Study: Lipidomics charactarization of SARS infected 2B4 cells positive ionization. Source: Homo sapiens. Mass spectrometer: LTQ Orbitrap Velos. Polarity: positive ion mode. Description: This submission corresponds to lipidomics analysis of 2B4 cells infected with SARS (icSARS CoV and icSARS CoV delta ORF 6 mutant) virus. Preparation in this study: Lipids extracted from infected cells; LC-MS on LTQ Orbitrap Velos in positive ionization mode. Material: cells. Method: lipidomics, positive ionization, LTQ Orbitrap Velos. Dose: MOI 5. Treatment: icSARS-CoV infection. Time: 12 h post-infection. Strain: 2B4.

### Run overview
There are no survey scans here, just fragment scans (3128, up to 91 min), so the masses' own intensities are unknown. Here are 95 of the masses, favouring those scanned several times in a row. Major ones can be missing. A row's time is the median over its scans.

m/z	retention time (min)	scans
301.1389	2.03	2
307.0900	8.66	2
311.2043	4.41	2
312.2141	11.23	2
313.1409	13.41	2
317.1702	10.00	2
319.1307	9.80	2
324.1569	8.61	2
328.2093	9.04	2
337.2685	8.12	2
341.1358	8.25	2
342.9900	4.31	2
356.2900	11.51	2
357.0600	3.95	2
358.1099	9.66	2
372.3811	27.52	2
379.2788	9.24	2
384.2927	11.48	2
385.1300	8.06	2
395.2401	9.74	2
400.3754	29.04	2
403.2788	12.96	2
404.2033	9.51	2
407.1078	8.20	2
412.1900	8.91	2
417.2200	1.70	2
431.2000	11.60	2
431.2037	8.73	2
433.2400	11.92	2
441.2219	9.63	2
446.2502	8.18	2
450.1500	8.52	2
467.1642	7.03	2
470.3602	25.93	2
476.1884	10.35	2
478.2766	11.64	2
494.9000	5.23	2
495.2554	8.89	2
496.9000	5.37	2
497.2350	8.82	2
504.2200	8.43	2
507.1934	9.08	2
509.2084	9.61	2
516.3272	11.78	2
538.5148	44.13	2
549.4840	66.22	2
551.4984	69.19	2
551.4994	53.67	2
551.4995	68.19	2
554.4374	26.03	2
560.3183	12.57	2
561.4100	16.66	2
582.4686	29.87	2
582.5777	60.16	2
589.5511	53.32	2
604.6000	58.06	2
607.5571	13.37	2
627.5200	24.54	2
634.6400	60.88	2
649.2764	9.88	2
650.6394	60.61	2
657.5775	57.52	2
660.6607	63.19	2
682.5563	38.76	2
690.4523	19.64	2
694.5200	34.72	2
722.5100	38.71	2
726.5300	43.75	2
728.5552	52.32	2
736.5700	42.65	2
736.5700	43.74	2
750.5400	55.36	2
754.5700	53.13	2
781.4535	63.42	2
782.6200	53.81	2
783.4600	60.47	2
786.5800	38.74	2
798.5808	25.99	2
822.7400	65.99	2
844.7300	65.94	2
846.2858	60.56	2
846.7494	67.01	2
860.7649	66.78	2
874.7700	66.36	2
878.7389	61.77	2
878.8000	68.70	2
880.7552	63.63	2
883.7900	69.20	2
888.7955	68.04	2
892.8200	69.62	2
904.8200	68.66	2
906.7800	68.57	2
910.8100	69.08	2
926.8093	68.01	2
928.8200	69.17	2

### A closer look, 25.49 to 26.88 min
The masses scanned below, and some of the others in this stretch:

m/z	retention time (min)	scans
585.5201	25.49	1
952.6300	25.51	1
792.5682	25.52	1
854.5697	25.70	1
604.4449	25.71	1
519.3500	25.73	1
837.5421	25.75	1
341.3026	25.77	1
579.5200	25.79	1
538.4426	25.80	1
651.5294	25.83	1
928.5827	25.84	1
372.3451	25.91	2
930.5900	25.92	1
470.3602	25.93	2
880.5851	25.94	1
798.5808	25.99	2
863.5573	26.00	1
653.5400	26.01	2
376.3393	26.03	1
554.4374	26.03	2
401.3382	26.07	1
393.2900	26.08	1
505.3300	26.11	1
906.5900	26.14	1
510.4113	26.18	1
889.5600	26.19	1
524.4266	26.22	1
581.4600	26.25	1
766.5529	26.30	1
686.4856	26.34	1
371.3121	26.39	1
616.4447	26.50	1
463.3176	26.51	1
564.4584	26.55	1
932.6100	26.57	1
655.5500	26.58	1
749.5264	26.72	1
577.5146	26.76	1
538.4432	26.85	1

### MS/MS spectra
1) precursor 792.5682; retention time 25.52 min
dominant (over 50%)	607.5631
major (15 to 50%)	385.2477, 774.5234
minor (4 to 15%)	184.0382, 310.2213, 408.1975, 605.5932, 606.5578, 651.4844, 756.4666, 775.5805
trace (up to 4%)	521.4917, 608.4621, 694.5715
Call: Level 3: PS 36:0 | C42H82NO10P | [M+H]+. Sum composition; the individual chains are not resolved.

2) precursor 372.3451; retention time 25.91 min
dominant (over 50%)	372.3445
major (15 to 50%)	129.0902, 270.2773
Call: The ion is C22H46NO3+. This scan alone may not settle the call. Confidence 0.94.

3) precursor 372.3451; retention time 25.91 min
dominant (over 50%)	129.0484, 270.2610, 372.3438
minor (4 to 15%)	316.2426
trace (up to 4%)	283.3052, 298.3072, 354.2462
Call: Tentative composition C22H46NO3+. This scan alone may not settle the call. Some main peaks are unassigned, so the spectrum may be mixed.

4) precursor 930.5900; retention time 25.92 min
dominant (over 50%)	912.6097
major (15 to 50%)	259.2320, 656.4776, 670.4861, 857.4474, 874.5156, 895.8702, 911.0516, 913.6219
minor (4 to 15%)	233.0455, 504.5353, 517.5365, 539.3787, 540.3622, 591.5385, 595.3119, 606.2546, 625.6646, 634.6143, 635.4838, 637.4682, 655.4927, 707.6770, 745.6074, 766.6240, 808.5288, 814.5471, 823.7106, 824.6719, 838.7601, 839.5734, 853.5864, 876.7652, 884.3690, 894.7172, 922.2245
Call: Tentative composition C49H87NO13P+. What was isolated is the M+2 isotope of that ion.

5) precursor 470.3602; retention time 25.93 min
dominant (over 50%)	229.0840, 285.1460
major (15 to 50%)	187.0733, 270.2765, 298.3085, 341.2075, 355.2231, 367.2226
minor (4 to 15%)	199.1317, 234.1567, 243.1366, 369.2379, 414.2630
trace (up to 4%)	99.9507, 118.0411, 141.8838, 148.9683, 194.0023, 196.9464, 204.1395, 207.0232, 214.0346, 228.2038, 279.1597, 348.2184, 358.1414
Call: The ion is C30H48NO3+. This scan alone may not settle the call. Confidence 0.91.

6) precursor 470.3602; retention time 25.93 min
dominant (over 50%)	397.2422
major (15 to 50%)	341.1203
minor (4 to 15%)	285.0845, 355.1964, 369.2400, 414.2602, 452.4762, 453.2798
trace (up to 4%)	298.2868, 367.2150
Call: Tentative composition C30H48NO3+. This scan alone may not settle the call. Some main peaks are unassigned, so the spectrum may be mixed.

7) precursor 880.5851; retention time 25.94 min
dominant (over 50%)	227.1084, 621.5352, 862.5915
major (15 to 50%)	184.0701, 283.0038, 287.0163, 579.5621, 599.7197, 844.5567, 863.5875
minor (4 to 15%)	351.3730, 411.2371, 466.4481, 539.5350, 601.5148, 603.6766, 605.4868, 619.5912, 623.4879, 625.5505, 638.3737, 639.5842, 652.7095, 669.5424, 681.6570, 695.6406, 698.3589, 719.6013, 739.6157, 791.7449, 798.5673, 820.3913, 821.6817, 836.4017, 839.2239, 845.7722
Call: Tentative composition C45H87NO13P+. This scan alone may not settle the call.

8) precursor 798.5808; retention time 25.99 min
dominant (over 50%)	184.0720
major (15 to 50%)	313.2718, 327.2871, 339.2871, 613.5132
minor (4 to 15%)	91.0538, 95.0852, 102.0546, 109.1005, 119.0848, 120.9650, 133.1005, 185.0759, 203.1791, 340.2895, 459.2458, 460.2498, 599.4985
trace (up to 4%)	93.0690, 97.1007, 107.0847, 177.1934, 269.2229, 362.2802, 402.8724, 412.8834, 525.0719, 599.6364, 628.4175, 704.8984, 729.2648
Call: Small ions: 133.1005 C10H13+, 119.0848 C9H11+, 109.1005 C8H13+, 102.0546 C4H8NO2+, 95.0852 C7H11+.

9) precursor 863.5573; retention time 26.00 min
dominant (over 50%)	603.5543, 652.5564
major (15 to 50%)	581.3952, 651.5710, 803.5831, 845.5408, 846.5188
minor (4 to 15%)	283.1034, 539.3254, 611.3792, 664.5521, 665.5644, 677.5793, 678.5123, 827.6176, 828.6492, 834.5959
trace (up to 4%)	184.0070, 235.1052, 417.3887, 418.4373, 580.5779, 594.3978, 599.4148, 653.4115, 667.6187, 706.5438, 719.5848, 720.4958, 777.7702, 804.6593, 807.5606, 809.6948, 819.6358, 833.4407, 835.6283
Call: Tentative composition C45H84O13P+. This scan alone may not settle the call.

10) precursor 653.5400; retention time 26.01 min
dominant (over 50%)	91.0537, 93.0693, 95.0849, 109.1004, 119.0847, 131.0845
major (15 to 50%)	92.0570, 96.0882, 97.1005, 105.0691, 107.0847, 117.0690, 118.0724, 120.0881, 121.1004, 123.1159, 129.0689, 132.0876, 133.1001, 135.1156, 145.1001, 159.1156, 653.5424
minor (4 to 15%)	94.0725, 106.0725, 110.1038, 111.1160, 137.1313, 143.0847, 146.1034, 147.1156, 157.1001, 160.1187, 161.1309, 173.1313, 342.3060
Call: Ranked ion formulas (unconfirmed): C38H73N2O6+, score 0.16. Small ions: 131.0845 C10H11+, 109.1004 C8H13+, 95.0849 C7H11+, 93.0693 C7H9+, 91.0537 C7H7+.

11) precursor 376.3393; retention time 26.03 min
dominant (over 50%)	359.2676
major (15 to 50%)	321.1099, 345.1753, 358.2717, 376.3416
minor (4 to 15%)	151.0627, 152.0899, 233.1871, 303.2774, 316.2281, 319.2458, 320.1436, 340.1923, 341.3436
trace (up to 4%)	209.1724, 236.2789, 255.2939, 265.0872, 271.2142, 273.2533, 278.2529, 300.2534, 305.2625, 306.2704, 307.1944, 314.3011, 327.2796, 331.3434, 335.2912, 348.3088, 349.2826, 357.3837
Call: Tentative composition C21H46NO4+. This scan alone may not settle the call. Some main peaks are unassigned, so the spectrum may be mixed.

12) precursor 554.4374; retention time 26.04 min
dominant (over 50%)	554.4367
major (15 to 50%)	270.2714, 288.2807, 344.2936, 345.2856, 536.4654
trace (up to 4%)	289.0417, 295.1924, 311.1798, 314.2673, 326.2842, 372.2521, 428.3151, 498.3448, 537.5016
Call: Tentative composition C32H60NO6+. This scan alone may not settle the call.

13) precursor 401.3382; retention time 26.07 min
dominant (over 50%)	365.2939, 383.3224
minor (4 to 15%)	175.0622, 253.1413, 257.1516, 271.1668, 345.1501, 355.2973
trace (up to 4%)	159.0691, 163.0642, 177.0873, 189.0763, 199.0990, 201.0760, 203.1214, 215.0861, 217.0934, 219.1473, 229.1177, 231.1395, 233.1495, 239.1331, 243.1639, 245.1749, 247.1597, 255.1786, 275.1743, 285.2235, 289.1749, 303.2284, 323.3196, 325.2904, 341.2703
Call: Tentative composition C27H45O2+.

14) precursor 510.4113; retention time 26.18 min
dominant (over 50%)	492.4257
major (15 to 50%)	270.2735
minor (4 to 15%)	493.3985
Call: Tentative composition C30H56NO5+. This scan alone may not settle the call. Some main peaks are unassigned, so the spectrum may be mixed.

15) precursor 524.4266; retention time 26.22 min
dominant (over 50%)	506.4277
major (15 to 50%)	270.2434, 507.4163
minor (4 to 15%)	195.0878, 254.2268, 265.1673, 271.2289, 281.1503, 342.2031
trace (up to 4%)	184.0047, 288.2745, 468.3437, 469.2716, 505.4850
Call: The ion is C31H58NO5+. This scan alone may not settle the call.

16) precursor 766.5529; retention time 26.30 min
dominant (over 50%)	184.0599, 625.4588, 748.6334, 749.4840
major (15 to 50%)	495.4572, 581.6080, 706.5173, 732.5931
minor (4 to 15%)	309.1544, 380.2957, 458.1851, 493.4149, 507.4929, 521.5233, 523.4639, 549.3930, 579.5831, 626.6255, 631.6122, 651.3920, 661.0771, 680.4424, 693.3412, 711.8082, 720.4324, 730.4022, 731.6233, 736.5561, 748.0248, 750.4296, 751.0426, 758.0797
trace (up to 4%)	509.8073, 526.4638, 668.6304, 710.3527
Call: Tentative composition C40H81NO10P+. This scan alone may not settle the call. Some main peaks are unassigned, so the spectrum may be mixed.

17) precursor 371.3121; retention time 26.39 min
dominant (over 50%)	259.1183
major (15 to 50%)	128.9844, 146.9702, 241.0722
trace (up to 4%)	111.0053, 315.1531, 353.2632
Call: Tentative composition C22H43O4+. This scan alone may not settle the call. Some main peaks are unassigned, so the spectrum may be mixed.

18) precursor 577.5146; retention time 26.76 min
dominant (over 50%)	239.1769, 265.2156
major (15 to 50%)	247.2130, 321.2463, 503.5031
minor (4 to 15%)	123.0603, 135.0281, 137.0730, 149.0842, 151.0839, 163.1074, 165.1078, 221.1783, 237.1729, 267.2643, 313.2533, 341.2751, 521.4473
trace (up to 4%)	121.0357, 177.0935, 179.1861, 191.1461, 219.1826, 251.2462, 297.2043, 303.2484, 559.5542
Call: Tentative composition C37H69O4+.

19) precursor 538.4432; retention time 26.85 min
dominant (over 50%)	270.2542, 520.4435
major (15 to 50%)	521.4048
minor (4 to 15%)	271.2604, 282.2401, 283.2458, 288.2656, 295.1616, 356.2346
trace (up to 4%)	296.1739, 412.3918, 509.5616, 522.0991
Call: Tentative composition C32H60NO5+. This scan alone may not settle the call.

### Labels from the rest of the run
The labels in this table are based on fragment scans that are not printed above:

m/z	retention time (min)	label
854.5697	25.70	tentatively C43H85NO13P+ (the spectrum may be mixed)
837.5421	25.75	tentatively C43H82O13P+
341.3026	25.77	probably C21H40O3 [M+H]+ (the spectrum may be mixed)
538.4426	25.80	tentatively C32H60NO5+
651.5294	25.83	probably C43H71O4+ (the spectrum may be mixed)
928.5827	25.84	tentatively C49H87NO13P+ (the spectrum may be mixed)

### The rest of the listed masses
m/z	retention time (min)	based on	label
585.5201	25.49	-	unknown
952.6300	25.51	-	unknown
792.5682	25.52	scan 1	PS 36:0, C42H82NO10P [M+H]+
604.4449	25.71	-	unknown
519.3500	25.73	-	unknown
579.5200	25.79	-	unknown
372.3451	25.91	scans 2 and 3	probably C22H46NO3+
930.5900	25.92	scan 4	perhaps an isotope peak of C49H87NO13P+
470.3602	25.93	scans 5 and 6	probably C30H48NO3+
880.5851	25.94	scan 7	tentatively C45H87NO13P+
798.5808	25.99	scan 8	unknown
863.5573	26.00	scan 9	tentatively C45H84O13P+
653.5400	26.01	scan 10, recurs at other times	unknown (perhaps background, or a peak's tail)
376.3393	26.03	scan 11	tentatively C21H46NO4+ (the spectrum may be mixed)
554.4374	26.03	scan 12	tentatively C32H60NO6+
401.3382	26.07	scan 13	tentatively C27H45O2+
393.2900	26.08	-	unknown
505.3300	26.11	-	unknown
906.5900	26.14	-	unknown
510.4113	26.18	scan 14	tentatively C30H56NO5+ (the spectrum may be mixed)
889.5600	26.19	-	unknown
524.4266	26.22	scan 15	probably C31H58NO5+
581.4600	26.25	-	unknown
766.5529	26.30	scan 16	tentatively C40H81NO10P+ (the spectrum may be mixed)
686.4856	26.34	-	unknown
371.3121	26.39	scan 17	tentatively C22H43O4+ (the spectrum may be mixed)
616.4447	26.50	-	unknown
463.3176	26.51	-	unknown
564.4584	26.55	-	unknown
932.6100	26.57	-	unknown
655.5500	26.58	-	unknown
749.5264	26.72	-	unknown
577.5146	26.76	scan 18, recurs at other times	tentatively C37H69O4+ (perhaps background, or a peak's tail)
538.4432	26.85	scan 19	tentatively C32H60NO5+